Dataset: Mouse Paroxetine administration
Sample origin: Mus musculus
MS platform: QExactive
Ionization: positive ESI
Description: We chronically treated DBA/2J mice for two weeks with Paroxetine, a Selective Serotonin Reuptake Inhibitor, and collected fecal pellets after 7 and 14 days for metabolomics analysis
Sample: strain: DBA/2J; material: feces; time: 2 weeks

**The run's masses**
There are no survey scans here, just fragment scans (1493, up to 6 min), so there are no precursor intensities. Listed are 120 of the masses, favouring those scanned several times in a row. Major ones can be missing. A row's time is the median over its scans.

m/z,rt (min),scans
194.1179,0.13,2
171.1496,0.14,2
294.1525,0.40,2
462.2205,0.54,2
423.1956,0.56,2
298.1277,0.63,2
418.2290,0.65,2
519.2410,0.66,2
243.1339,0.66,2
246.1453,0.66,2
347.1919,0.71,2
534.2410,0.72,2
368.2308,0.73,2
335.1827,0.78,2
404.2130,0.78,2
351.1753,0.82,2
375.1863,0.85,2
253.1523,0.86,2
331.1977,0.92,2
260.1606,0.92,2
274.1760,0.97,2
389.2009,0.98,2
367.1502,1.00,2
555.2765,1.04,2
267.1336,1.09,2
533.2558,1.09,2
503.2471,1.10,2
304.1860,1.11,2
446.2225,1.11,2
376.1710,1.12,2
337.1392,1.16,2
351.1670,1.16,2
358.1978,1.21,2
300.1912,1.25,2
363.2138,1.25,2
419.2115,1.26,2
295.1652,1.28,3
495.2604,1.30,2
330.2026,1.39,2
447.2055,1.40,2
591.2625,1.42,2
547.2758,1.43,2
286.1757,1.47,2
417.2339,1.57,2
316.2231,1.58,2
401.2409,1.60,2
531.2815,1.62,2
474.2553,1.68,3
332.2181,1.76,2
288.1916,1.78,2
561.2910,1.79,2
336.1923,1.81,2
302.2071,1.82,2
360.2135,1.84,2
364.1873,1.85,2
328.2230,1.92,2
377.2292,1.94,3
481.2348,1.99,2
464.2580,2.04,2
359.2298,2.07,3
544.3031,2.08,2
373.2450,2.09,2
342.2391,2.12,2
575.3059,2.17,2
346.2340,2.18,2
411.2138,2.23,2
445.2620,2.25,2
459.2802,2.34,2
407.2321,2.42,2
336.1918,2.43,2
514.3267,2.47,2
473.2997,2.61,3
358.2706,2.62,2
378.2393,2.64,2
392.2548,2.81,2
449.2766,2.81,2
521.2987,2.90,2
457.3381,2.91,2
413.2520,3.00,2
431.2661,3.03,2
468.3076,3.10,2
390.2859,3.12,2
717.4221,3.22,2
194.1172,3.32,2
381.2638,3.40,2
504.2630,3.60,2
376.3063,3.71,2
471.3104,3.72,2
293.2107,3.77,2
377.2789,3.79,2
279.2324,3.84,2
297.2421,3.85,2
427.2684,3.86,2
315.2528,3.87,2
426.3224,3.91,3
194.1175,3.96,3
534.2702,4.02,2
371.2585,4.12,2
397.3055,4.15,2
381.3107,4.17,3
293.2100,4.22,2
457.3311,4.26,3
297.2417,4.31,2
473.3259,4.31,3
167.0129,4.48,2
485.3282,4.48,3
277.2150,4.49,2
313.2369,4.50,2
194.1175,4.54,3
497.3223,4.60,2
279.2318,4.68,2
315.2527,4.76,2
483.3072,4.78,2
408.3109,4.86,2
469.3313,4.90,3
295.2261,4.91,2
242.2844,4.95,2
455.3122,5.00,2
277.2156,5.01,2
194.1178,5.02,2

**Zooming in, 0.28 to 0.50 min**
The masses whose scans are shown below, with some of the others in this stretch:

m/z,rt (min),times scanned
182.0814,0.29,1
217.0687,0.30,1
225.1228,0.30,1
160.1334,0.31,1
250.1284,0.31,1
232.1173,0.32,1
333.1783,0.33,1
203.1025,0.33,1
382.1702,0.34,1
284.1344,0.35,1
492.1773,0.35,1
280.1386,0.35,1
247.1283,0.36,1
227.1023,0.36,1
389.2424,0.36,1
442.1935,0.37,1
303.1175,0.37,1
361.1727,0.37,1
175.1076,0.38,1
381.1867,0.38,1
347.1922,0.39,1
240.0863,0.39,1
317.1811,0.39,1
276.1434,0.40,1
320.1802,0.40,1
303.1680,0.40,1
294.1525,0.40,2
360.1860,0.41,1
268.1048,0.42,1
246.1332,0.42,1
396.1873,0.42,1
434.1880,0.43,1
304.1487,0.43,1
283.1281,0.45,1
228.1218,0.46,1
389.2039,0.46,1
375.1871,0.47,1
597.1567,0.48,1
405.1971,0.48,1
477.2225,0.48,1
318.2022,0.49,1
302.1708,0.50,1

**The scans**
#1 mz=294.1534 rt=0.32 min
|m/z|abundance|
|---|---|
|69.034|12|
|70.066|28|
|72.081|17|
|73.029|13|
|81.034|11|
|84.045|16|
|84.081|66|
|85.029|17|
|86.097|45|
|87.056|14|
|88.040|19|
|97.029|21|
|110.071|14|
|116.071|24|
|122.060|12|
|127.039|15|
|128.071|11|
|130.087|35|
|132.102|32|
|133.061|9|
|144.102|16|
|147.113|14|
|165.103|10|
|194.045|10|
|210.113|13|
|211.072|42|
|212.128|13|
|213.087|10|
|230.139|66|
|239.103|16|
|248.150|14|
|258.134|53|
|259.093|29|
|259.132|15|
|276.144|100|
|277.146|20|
Tentative composition C12H24NO7+. Another ion of the same compound would help confirm this. Confidence 0.52.
Peaks:
- 276.144 C12H22NO6+ (loss of H2O)
- 258.134 C12H20NO5+ (loss of 2 H2O)
- 248.150 C11H22NO5+ (loss of CH2O2)
- 230.139 C11H20NO4+ (loss of CH2O2 + H2O)
- 212.128 C11H18NO3+
- 210.113 C11H16NO3+
- 144.102 C7H14NO2+ (loss of C5H10O5)
- 132.102 C6H14NO2+ (loss of C6H10O5)
- 130.087 C6H12NO2+ (loss of C6H12O5)
- 128.071 C6H10NO2+ (loss of C6H14O5)
- 127.039 C6H7O3+
- 122.060 C7H8NO+
- 116.071 C5H10NO2+ (loss of C7H14O5)
- 97.029 C5H5O2+
- 88.040 C3H6NO2+
- 86.097 C5H12N+
- 85.029 C4H5O2+
- 84.081 C5H10N+
- 84.045 C4H6NO+
- 81.034 C5H5O+
- 73.029 C3H5O2+
- 72.081 C4H10N+
- 70.066 C4H8N+
- 69.034 C4H5O+

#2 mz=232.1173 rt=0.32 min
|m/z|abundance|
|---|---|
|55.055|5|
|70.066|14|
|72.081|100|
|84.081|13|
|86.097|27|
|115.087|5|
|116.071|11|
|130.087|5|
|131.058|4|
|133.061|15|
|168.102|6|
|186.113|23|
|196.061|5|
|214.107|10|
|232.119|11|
Ion formula C10H18NO5+; adduct and structure open. Confidence 0.99.
Peaks:
- 232.119 precursor
- 214.107 C10H16NO4+ (loss of H2O)
- 186.113 C9H16NO3+ (loss of CH2O2)
- 168.102 C9H14NO2+ (loss of CH2O2 + H2O)
- 130.087 C6H12NO2+ (loss of C4H6O3)
- 116.071 C5H10NO2+ (loss of C5H8O3)
- 86.097 C5H12N+ (loss of C5H6O5)
- 84.081 C5H10N+ (loss of C5H8O5)
- 72.081 C4H10N+ (loss of C6H8O5)
- 70.066 C4H8N+ (loss of C6H10O5)
- 55.055 C4H7+ (loss of C6H11NO5)

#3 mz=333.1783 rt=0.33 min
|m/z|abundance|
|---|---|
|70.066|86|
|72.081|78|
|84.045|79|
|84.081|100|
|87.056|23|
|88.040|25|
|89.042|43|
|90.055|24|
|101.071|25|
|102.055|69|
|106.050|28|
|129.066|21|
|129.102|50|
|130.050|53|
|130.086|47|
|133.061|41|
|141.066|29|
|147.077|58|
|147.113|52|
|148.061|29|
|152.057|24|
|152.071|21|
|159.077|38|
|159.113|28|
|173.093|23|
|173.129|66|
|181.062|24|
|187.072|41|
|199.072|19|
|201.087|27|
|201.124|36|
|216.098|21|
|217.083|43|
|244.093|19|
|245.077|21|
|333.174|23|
C13H25N4O6+; most likely C13H24N4O6 as [M+H]+. No structure assigned. Confidence 0.98.
Peaks:
- 333.174 precursor
- 245.077 C9H13N2O6+ (loss of C4H12N2)
- 244.093 C9H14N3O5+ (loss of C4H11NO)
- 217.083 C8H13N2O5+ (loss of C5H12N2O)
- 216.098 C8H14N3O4+ (loss of C5H11NO2)
- 201.124 C9H17N2O3+ (loss of C4H8N2O3)
- 201.087 C8H13N2O4+ (loss of C5H12N2O2)
- 199.072 C8H11N2O4+ (loss of C5H14N2O2)
- 187.072 C7H11N2O4+ (loss of C6H14N2O2)
- 181.062 C8H9N2O3+
- 173.129 C8H17N2O2+ (loss of C5H8N2O4)
- 173.093 C7H13N2O3+ (loss of C6H12N2O3)
- 159.113 C7H15N2O2+ (loss of C6H10N2O4)
- 159.077 C6H11N2O3+ (loss of C7H14N2O3)
- 152.071 C8H10NO2+ (loss of C5H15N3O4)
- 148.061 C5H10NO4+ (loss of C8H15N3O2)
- 147.113 C6H15N2O2+ (loss of C7H10N2O4)
- 147.077 C5H11N2O3+ (loss of C8H14N2O3)
- 141.066 C6H9N2O2+ (loss of C7H16N2O4)
- 133.061 C4H9N2O3+
- 130.086 C6H12NO2+
- 130.050 C5H8NO3+
- 129.102 C6H13N2O+
- 129.066 C5H9N2O2+
- 106.050 C3H8NO3+
- 102.055 C4H8NO2+
- 101.071 C4H9N2O+
- 90.055 C3H8NO2+
- 88.040 C3H6NO2+
- 87.056 C3H7N2O+
- 84.081 C5H10N+
- 84.045 C4H6NO+
- 72.081 C4H10N+
- 70.066 C4H8N+

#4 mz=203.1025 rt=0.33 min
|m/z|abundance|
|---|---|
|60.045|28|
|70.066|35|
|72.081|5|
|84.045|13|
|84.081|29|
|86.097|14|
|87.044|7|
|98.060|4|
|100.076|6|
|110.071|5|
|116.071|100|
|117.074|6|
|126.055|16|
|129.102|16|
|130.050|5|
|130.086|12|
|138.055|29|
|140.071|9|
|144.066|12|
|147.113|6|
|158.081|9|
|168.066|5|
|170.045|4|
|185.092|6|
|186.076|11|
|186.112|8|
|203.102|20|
Ion formula C8H15N2O4+; adduct and structure open. Confidence 1.00. Likely class: Carboxylic acids and derivatives.
Peaks:
- 203.102 precursor
- 186.076 C8H12NO4+ (loss of NH3)
- 185.092 C8H13N2O3+ (loss of H2O)
- 168.066 C8H10NO3+ (loss of H2O + NH3)
- 158.081 C7H12NO3+ (loss of CH3NO)
- 147.113 C6H15N2O2+ (loss of C2O2)
- 144.066 C6H10NO3+ (loss of C2H5NO)
- 140.071 C7H10NO2+ (loss of CH5NO2)
- 138.055 C7H8NO2+
- 130.086 C6H12NO2+ (loss of C2H3NO2)
- 130.050 C5H8NO3+ (loss of C3H7NO)
- 129.102 C6H13N2O+ (loss of C2H2O3)
- 126.055 C6H8NO2+ (loss of C2H7NO2)
- 116.071 C5H10NO2+ (loss of C3H5NO2)
- 100.076 C5H10NO+ (loss of C3H5NO3)
- 98.060 C5H8NO+ (loss of C3H7NO3)
- 87.044 C4H7O2+ (loss of C4H8N2O2)
- 86.097 C5H12N+ (loss of C3H3NO4)
- 84.081 C5H10N+ (loss of C3H5NO4)
- 84.045 C4H6NO+ (loss of C4H9NO3)
- 72.081 C4H10N+ (loss of C4H5NO4)
- 70.066 C4H8N+ (loss of C4H7NO4)
- 60.045 C2H6NO+ (loss of C6H9NO3)

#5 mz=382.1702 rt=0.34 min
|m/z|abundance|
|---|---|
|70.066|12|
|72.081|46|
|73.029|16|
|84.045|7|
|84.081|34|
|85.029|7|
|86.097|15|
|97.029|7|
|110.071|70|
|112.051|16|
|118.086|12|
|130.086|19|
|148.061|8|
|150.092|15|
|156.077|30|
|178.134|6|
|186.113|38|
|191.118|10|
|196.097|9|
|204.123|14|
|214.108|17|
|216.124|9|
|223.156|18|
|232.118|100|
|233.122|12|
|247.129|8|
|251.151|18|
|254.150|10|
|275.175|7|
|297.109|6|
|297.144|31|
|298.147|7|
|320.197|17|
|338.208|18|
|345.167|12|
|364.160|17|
C15H28NO10+; most likely C15H27NO10 as [M+H]+. No structure assigned. Confidence 0.94. Likely class: Carboxylic acids and derivatives.
Peaks:
- 364.160 C15H26NO9+ (loss of H2O)
- 251.151 C14H21NO3+•
- 232.118 C10H18NO5+ (loss of C5H10O5)
- 223.156 C13H21NO2+•
- 216.124 C10H18NO4+ (loss of C5H10O6)
- 214.108 C10H16NO4+ (loss of C5H12O6)
- 204.123 C9H18NO4+ (loss of C6H10O6)
- 196.097 C10H14NO3+
- 186.113 C9H16NO3+ (loss of C6H12O7)
- 150.092 C9H12NO+
- 148.061 C5H10NO4+
- 130.086 C6H12NO2+
- 118.086 C5H12NO2+
- 97.029 C5H5O2+
- 86.097 C5H12N+
- 85.029 C4H5O2+
- 84.081 C5H10N+
- 84.045 C4H6NO+
- 73.029 C3H5O2+
- 72.081 C4H10N+
- 70.066 C4H8N+

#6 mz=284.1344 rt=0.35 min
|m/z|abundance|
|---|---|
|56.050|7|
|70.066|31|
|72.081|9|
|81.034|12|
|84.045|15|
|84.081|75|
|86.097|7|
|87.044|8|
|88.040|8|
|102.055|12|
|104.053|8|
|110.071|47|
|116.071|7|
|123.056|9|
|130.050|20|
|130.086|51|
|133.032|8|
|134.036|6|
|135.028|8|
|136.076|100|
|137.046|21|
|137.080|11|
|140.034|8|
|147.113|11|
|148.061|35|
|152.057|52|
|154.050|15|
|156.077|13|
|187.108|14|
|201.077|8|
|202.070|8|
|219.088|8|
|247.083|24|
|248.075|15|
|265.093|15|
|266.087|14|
C11H18N5O4+; most likely C11H17N5O4 as [M+H]+. No structure assigned. This scan alone may not settle the call. Confidence 0.74.
Peaks:
- 219.088 C10H11N4O2+
- 201.077 C10H9N4O+
- 187.108 C8H15N2O3+ (loss of C3H3N3O)
- 156.077 C6H10N3O2+ (loss of C5H8N2O2)
- 154.050 C7H8NO3+ (loss of C4H10N4O)
- 152.057 C5H6N5O+ (loss of C6H12O3)
- 148.061 C5H10NO4+ (loss of C6H8N4)
- 147.113 C6H15N2O2+ (loss of C5H3N3O2)
- 140.034 C6H6NO3+ (loss of C5H12N4O)
- 137.046 C5H5N4O+ (loss of C6H13NO3)
- 136.076 C8H10NO+ (loss of C3H8N4O3)
- 134.036 C6H4N3O+ (loss of C5H14N2O3)
- 130.086 C6H12NO2+ (loss of C5H6N4O2)
- 130.050 C5H8NO3+ (loss of C6H10N4O)
- 123.056 C6H7N2O+ (loss of C5H11N3O3)
- 116.071 C5H10NO2+ (loss of C6H8N4O2)
- 110.071 C5H8N3+ (loss of C6H10N2O4)
- 102.055 C4H8NO2+ (loss of C7H10N4O2)
- 88.040 C3H6NO2+ (loss of C8H12N4O2)
- 87.044 C4H7O2+ (loss of C7H11N5O2)
- 86.097 C5H12N+ (loss of C6H6N4O4)
- 84.081 C5H10N+
- 84.045 C4H6NO+
- 81.034 C5H5O+
- 72.081 C4H10N+
- 70.066 C4H8N+
- 56.050 C3H6N+
Structure candidates for C11H17N5O4 [M+H]+, most likely first:
- Histidylglutamine, NC(=O)CCC(NC(=O)C(N)Cc1c[nH]cn1)C(=O)O: 0.08
- glutaminylhistidine, NC(=O)CCC(N)C(=O)NC(Cc1cnc[nH]1)C(=O)O: 0.04
- not listed: 0.88

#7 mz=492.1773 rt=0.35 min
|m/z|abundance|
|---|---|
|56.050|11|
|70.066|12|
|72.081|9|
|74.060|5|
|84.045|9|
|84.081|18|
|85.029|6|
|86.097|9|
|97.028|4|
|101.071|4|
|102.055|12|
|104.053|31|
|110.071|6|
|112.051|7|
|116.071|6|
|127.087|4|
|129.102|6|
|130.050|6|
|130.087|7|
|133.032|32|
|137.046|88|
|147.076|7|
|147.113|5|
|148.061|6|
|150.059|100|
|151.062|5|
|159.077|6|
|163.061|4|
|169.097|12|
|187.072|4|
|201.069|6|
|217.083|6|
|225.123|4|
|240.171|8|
Low-mass fragments fit 159.077 C6H11N2O3+, 147.113 C6H15N2O2+, 147.076 C5H11N2O3+, 130.087 C6H12NO2+, 130.050 C5H8NO3+, 116.071 C5H10NO2+, 102.055 C4H8NO2+, 86.097 C5H12N+, 85.029 C4H5O2+, 84.081 C5H10N+, 84.045 C4H6NO+, 74.060 C3H8NO+, 72.081 C4H10N+, 70.066 C4H8N+, 56.050 C3H6N+. Commonly read as 84.081 (lysine or pipecolate immonium), though other structures fit.

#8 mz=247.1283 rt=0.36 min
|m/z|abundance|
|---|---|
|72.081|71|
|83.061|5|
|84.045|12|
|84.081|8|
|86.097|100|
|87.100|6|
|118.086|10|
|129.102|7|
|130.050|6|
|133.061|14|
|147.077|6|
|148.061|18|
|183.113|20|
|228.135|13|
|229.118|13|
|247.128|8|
C10H19N2O5+; most likely C10H18N2O5 as [M+H]+. No structure assigned. Confidence 0.99.
Peaks:
- 247.128 precursor
- 229.118 C10H17N2O4+ (loss of H2O)
- 183.113 C9H15N2O2+ (loss of CH2O2 + H2O)
- 148.061 C5H10NO4+ (loss of C5H9NO)
- 147.077 C5H11N2O3+ (loss of C5H8O2)
- 133.061 C4H9N2O3+ (loss of C6H10O2)
- 130.050 C5H8NO3+ (loss of C5H11NO2)
- 129.102 C6H13N2O+ (loss of C4H6O4)
- 118.086 C5H12NO2+ (loss of C5H7NO3)
- 86.097 C5H12N+ (loss of C5H7NO5)
- 84.081 C5H10N+ (loss of C5H9NO5)
- 84.045 C4H6NO+ (loss of C6H13NO4)
- 83.061 C4H7N2+ (loss of C6H12O5)
- 72.081 C4H10N+ (loss of C6H9NO5)
Structure candidates for C10H18N2O5 [M+H]+, most likely first:
- Ile-Asp, CCC(C)C(N)C(=O)NC(CC(=O)O)C(=O)O: 0.13
- Leu-Asp, CC(C)CC(N)C(=O)NC(CC(=O)O)C(=O)O: 0.11
- Asp-Ile, CCC(C)C(NC(=O)C(N)CC(=O)O)C(=O)O: 0.07
- not listed: 0.69

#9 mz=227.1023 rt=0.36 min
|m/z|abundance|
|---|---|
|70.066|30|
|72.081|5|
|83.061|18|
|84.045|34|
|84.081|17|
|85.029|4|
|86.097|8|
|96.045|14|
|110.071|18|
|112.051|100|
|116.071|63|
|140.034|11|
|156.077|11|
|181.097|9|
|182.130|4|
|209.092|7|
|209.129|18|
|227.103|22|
C10H15N2O4+; most likely C10H14N2O4 as [M+H]+. No structure assigned. Confidence 0.84.
Peaks:
- 227.103 precursor
- 209.092 C10H13N2O3+ (loss of H2O)
- 181.097 C9H13N2O2+ (loss of CH2O2)
- 140.034 C6H6NO3+ (loss of C4H9NO)
- 116.071 C5H10NO2+ (loss of C5H5NO2)
- 96.045 C5H6NO+ (loss of C5H9NO3)
- 86.097 C5H12N+ (loss of C5H3NO4)
- 85.029 C4H5O2+ (loss of C6H10N2O2)
- 84.081 C5H10N+ (loss of C5H5NO4)
- 84.045 C4H6NO+ (loss of C6H9NO3)
- 83.061 C4H7N2+ (loss of C6H8O4)
- 72.081 C4H10N+ (loss of C6H5NO4)
- 70.066 C4H8N+ (loss of C6H7NO4)
Structure candidates for C10H14N2O4 [M+H]+, most likely first:
- PyroGlu-Pro, O=C1CCC(C(=O)N2CCCC2C(=O)O)N1: 0.29
- not listed: 0.71

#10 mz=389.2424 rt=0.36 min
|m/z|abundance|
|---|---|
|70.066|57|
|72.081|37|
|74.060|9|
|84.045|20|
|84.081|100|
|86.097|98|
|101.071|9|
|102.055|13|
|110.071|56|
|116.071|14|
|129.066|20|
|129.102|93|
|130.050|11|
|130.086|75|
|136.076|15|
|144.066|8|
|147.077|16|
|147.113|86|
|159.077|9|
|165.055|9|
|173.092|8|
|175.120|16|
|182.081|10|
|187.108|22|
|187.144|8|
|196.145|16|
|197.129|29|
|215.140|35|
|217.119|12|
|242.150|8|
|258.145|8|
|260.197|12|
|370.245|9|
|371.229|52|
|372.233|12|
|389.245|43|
Formula candidates: C22H33N2O4+ 0.77. Top candidate: [M+H]+ of C22H32N2O4. Under C22H33N2O4+: assigned ions: 217.119 C9H17N2O4+, 215.140 C10H19N2O3+, 197.129 C10H17N2O2+, 187.144 C9H19N2O2+, 187.108 C8H15N2O3+, 182.081 C9H12NO3+, 173.092 C7H13N2O3+, 165.055 C9H9O3+, 159.077 C6H11N2O3+, 147.113 C6H15N2O2+, 147.077 C5H11N2O3+, 144.066 C6H10NO3+, 136.076 C8H10NO+, 130.086 C6H12NO2+, 130.050 C5H8NO3+, 129.102 C6H13N2O+, 129.066 C5H9N2O2+, 116.071 C5H10NO2+, 102.055 C4H8NO2+, 101.071 C4H9N2O+, 86.097 C5H12N+, 84.081 C5H10N+, 84.045 C4H6NO+, 74.060 C3H8NO+, 72.081 C4H10N+, 70.066 C4H8N+.

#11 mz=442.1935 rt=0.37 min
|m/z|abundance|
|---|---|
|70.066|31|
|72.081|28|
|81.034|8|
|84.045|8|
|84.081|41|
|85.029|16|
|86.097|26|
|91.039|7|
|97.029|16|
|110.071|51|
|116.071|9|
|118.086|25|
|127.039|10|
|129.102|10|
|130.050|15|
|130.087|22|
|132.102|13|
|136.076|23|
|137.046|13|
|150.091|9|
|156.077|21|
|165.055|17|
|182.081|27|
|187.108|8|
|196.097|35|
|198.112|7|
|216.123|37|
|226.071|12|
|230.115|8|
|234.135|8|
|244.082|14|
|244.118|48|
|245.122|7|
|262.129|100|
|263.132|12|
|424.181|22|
C17H32NO12+; most likely C17H31NO12 as [M+H]+. No structure assigned. This scan alone may not settle the call. Confidence 0.75.
Peaks:
- 424.181 C17H30NO11+ (loss of H2O)
- 262.129 C11H20NO6+ (loss of C6H12O6)
- 244.118 C11H18NO5+ (loss of C6H14O7)
- 234.135 C10H20NO5+
- 226.071 C10H12NO5+
- 216.123 C10H18NO4+
- 198.112 C10H16NO3+
- 196.097 C10H14NO3+
- 182.081 C9H12NO3+
- 165.055 C9H9O3+
- 150.091 C9H12NO+
- 136.076 C8H10NO+
- 132.102 C6H14NO2+
- 130.087 C6H12NO2+
- 130.050 C5H8NO3+
- 127.039 C6H7O3+
- 118.086 C5H12NO2+
- 116.071 C5H10NO2+
- 97.029 C5H5O2+
- 91.039 C3H7O3+
- 86.097 C5H12N+
- 85.029 C4H5O2+
- 84.081 C5H10N+
- 84.045 C4H6NO+
- 81.034 C5H5O+
- 72.081 C4H10N+
- 70.066 C4H8N+

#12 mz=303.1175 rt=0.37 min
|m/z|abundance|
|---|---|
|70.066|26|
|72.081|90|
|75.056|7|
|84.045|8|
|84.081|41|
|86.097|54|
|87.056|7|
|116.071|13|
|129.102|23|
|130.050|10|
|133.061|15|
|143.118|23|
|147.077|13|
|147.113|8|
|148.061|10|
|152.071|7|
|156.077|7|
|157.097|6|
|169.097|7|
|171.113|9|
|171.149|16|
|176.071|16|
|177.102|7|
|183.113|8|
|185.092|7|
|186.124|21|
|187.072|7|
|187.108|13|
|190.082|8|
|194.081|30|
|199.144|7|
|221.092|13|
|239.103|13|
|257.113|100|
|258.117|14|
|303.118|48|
C12H19N2O7+; most likely C12H18N2O7 as [M+H]+. No structure assigned. Confidence 0.84.
Peaks:
- 303.118 precursor
- 257.113 C11H17N2O5+ (loss of CH2O2)
- 239.103 C11H15N2O4+ (loss of CH2O2 + H2O)
- 221.092 C11H13N2O3+
- 194.081 C10H12NO3+ (loss of C2H7NO4)
- 187.108 C8H15N2O3+ (loss of C4H4O4)
- 187.072 C7H11N2O4+ (loss of C5H8O3)
- 185.092 C8H13N2O3+ (loss of C4H6O4)
- 183.113 C9H15N2O2+ (loss of C3H4O5)
- 177.102 C10H13N2O+ (loss of C2H6O6)
- 176.071 C10H10NO2+
- 171.149 C9H19N2O+ (loss of C3O6)
- 171.113 C8H15N2O2+ (loss of C4H4O5)
- 169.097 C8H13N2O2+ (loss of C4H6O5)
- 157.097 C7H13N2O2+ (loss of C5H6O5)
- 152.071 C8H10NO2+ (loss of C4H9NO5)
- 148.061 C5H10NO4+ (loss of C7H9NO3)
- 147.113 C6H15N2O2+ (loss of C6H4O5)
- 147.077 C5H11N2O3+ (loss of C7H8O4)
- 143.118 C7H15N2O+ (loss of C5H4O6)
- 133.061 C4H9N2O3+ (loss of C8H10O4)
- 130.050 C5H8NO3+ (loss of C7H11NO4)
- 129.102 C6H13N2O+ (loss of C6H6O6)
- 116.071 C5H10NO2+ (loss of C7H9NO5)
- 87.056 C3H7N2O+
- 86.097 C5H12N+
- 84.081 C5H10N+
- 84.045 C4H6NO+
- 75.056 C2H7N2O+
- 72.081 C4H10N+
- 70.066 C4H8N+

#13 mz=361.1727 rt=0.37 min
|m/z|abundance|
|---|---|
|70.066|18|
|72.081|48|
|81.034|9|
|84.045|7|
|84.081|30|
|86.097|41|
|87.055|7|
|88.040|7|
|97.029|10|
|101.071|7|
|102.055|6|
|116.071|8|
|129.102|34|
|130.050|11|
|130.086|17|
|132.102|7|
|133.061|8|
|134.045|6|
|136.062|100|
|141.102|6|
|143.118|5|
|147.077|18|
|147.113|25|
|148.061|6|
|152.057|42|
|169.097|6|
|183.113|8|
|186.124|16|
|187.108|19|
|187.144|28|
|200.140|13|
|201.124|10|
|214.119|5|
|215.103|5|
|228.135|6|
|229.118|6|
C14H25N4O7+; most likely C14H24N4O7 as [M+H]+. No structure assigned. This scan alone may not settle the call. Confidence 0.78.
Peaks:
- 229.118 C10H17N2O4+ (loss of C4H8N2O3)
- 228.135 C10H18N3O3+ (loss of C4H7NO4)
- 215.103 C9H15N2O4+ (loss of C5H10N2O3)
- 214.119 C9H16N3O3+ (loss of C5H9NO4)
- 201.124 C9H17N2O3+ (loss of C5H8N2O4)
- 200.140 C9H18N3O2+ (loss of C5H7NO5)
- 187.144 C9H19N2O2+ (loss of C5H6N2O5)
- 187.108 C8H15N2O3+ (loss of C6H10N2O4)
- 186.124 C8H16N3O2+ (loss of C6H9NO5)
- 183.113 C9H15N2O2+ (loss of C5H10N2O5)
- 169.097 C8H13N2O2+ (loss of C6H12N2O5)
- 148.061 C5H10NO4+
- 147.113 C6H15N2O2+
- 147.077 C5H11N2O3+
- 143.118 C7H15N2O+
- 141.102 C7H13N2O+
- 134.045 C4H8NO4+
- 133.061 C4H9N2O3+
- 132.102 C6H14NO2+
- 130.086 C6H12NO2+
- 130.050 C5H8NO3+
- 129.102 C6H13N2O+
- 116.071 C5H10NO2+
- 102.055 C4H8NO2+
- 101.071 C4H9N2O+
- 97.029 C5H5O2+
- 88.040 C3H6NO2+
- 87.055 C3H7N2O+
- 86.097 C5H12N+
- 84.081 C5H10N+
- 84.045 C4H6NO+
- 81.034 C5H5O+
- 72.081 C4H10N+
- 70.066 C4H8N+

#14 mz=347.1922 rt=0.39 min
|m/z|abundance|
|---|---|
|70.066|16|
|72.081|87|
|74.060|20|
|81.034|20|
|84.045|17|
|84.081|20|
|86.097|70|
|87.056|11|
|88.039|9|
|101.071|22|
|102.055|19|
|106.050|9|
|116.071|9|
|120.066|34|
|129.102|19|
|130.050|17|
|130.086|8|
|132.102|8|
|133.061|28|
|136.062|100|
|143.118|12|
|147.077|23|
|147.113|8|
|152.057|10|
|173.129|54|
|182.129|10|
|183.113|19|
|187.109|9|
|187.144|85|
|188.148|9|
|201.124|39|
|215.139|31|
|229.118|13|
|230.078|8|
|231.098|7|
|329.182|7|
C14H27N4O6+; most likely C14H26N4O6 as [M+H]+. No structure assigned. Confidence 0.96.
Peaks:
- 329.182 C14H25N4O5+ (loss of H2O)
- 231.098 C9H15N2O5+ (loss of C5H12N2O)
- 230.078 C8H12N3O5+ (loss of C6H15NO)
- 229.118 C10H17N2O4+ (loss of C4H10N2O2)
- 215.139 C10H19N2O3+ (loss of C4H8N2O3)
- 201.124 C9H17N2O3+ (loss of C5H10N2O3)
- 187.144 C9H19N2O2+ (loss of C5H8N2O4)
- 187.109 C8H15N2O3+ (loss of C6H12N2O3)
- 183.113 C9H15N2O2+ (loss of C5H12N2O4)
- 182.129 C9H16N3O+ (loss of C5H11NO5)
- 173.129 C8H17N2O2+ (loss of C6H10N2O4)
- 147.113 C6H15N2O2+
- 147.077 C5H11N2O3+
- 143.118 C7H15N2O+
- 133.061 C4H9N2O3+
- 132.102 C6H14NO2+
- 130.086 C6H12NO2+
- 130.050 C5H8NO3+
- 129.102 C6H13N2O+
- 116.071 C5H10NO2+
- 106.050 C3H8NO3+
- 102.055 C4H8NO2+
- 101.071 C4H9N2O+
- 88.039 C3H6NO2+
- 87.056 C3H7N2O+
- 86.097 C5H12N+
- 84.081 C5H10N+
- 84.045 C4H6NO+
- 81.034 C5H5O+
- 74.060 C3H8NO+
- 72.081 C4H10N+
- 70.066 C4H8N+

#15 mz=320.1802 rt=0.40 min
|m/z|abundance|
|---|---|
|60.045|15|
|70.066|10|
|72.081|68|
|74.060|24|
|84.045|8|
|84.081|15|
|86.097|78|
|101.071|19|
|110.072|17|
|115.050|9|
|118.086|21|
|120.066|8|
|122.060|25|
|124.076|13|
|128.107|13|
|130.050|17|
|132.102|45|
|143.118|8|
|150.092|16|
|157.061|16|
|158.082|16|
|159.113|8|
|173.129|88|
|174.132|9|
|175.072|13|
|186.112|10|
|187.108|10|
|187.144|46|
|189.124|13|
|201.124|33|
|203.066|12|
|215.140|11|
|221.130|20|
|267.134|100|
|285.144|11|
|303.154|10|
[M+H]+ of C13H25N3O6; a weak lead is Thr-Ile-Ser, CCC(C)C(NC(=O)C(N)C(C)O)C(=O)NC(CO)C(=O)O or something close to it. Confidence 0.50.
Peaks:
- 303.154 C13H23N2O6+ (loss of NH3)
- 285.144 C13H21N2O5+ (loss of H2O + NH3)
- 267.134 C13H19N2O4+ (loss of 2 H2O + NH3)
- 221.130 C12H17N2O2+
- 215.140 C10H19N2O3+ (loss of C3H7NO3)
- 203.066 C7H11N2O5+ (loss of C6H15NO)
- 201.124 C9H17N2O3+ (loss of C4H9NO3)
- 189.124 C8H17N2O3+ (loss of C5H9NO3)
- 187.144 C9H19N2O2+ (loss of C4H7NO4)
- 187.108 C8H15N2O3+ (loss of C5H11NO3)
- 186.112 C9H16NO3+ (loss of C4H10N2O3)
- 175.072 C6H11N2O4+ (loss of C7H15NO2)
- 173.129 C8H17N2O2+ (loss of C5H9NO4)
- 159.113 C7H15N2O2+ (loss of C6H11NO4)
- 158.082 C7H12NO3+ (loss of C6H14N2O3)
- 157.061 C6H9N2O3+ (loss of C7H17NO3)
- 150.092 C9H12NO+
- 143.118 C7H15N2O+ (loss of C6H11NO5)
- 132.102 C6H14NO2+ (loss of C7H12N2O4)
- 130.050 C5H8NO3+ (loss of C8H18N2O3)
- 128.107 C7H14NO+ (loss of C6H12N2O5)
- 124.076 C7H10NO+ (loss of C6H16N2O5)
- 122.060 C7H8NO+
- 118.086 C5H12NO2+
- 115.050 C4H7N2O2+
- 110.072 C5H8N3+
- 101.071 C4H9N2O+
- 86.097 C5H12N+
- 84.081 C5H10N+
- 84.045 C4H6NO+
- 74.060 C3H8NO+
- 72.081 C4H10N+
- 70.066 C4H8N+
- 60.045 C2H6NO+

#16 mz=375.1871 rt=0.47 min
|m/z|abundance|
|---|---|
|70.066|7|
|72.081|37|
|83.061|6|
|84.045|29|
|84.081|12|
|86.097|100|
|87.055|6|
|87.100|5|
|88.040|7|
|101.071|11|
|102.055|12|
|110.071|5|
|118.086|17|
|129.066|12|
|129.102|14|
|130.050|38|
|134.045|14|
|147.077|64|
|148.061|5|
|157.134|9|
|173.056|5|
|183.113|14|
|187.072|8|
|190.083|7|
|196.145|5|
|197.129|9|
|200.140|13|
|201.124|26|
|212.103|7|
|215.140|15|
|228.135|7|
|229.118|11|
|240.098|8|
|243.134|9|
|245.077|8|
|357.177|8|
[M+H]+ of C15H26N4O7; a weak lead is Leu-Asp-Gln, CC(C)CC(N)C(=O)NC(CC(=O)O)C(=O)NC(CCC(N)=O)C(=O)O or something close to it. Confidence 0.52.
Peaks:
- 357.177 C15H25N4O6+ (loss of H2O)
- 245.077 C9H13N2O6+ (loss of C6H14N2O)
- 243.134 C11H19N2O4+ (loss of C4H8N2O3)
- 240.098 C10H14N3O4+ (loss of C5H13NO3)
- 229.118 C10H17N2O4+ (loss of C5H10N2O3)
- 228.135 C10H18N3O3+ (loss of C5H9NO4)
- 215.140 C10H19N2O3+ (loss of C5H8N2O4)
- 212.103 C9H14N3O3+ (loss of C6H13NO4)
- 201.124 C9H17N2O3+ (loss of C6H10N2O4)
- 200.140 C9H18N3O2+ (loss of C6H9NO5)
- 197.129 C10H17N2O2+ (loss of C5H10N2O5)
- 196.145 C10H18N3O+ (loss of C5H9NO6)
- 190.083 C6H12N3O4+ (loss of C9H15NO3)
- 187.072 C7H11N2O4+ (loss of C8H16N2O3)
- 183.113 C9H15N2O2+ (loss of C6H12N2O5)
- 173.056 C6H9N2O4+
- 157.134 C8H17N2O+
- 148.061 C5H10NO4+
- 147.077 C5H11N2O3+
- 134.045 C4H8NO4+
- 130.050 C5H8NO3+
- 129.102 C6H13N2O+
- 129.066 C5H9N2O2+
- 118.086 C5H12NO2+
- 110.071 C5H8N3+
- 102.055 C4H8NO2+
- 101.071 C4H9N2O+
- 88.040 C3H6NO2+
- 87.055 C3H7N2O+
- 86.097 C5H12N+
- 84.081 C5H10N+
- 84.045 C4H6NO+
- 83.061 C4H7N2+
- 72.081 C4H10N+
- 70.066 C4H8N+
Structure candidates for C15H26N4O7 [M+H]+, most likely first:
- Leu-Asp-Gln, CC(C)CC(N)C(=O)NC(CC(=O)O)C(=O)NC(CCC(N)=O)C(=O)O: 0.16
- not listed: 0.84

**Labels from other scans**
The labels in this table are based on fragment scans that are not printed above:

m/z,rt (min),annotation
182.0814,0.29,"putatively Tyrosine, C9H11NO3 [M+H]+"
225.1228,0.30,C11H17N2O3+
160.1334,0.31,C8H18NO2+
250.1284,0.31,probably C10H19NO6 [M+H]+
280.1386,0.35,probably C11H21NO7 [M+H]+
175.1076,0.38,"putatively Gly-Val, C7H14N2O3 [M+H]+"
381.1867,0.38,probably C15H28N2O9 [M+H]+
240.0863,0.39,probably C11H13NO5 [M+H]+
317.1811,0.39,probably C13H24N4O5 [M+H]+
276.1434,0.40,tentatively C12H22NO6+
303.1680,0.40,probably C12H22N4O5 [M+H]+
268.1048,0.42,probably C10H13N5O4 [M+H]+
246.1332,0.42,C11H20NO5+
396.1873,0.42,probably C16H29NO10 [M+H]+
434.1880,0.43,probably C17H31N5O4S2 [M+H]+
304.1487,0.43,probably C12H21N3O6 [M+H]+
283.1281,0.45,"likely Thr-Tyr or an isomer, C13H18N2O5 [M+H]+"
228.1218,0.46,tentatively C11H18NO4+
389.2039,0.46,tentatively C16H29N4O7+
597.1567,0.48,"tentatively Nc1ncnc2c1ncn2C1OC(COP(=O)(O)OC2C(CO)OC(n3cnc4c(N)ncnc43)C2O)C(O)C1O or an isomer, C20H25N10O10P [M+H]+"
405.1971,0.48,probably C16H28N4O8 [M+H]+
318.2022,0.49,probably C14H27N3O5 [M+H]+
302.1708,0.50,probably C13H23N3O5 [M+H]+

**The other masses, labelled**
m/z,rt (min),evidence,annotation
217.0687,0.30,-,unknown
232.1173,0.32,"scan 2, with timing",probably [M+H-H2O]+ of the molecule that gives 250.1284 (C10H19NO6)
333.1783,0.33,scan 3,probably C13H24N4O6 [M+H]+
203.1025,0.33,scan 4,C8H15N2O4+
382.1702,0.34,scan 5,probably C15H27NO10 [M+H]+
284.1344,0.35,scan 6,probably C11H17N5O4 [M+H]+
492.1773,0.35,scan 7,unknown
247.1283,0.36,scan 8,probably C10H18N2O5 [M+H]+
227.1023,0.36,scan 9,probably C10H14N2O4 [M+H]+
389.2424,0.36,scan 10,unknown
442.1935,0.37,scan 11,probably C17H31NO12 [M+H]+
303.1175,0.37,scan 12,probably C12H18N2O7 [M+H]+
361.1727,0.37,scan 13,probably C14H24N4O7 [M+H]+
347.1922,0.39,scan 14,probably C14H26N4O6 [M+H]+
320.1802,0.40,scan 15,"tentatively Thr-Ile-Ser or an isomer, C13H25N3O6 [M+H]+"
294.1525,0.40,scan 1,tentatively C12H24NO7+
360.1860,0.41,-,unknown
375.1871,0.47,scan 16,"tentatively Leu-Asp-Gln or an isomer, C15H26N4O7 [M+H]+"
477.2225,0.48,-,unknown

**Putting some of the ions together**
- At 0.31 min, 2 masses probably come from one molecule, C10H19NO6: 250.1284 [M+H]+ and 232.1173 [M+H-H2O]+.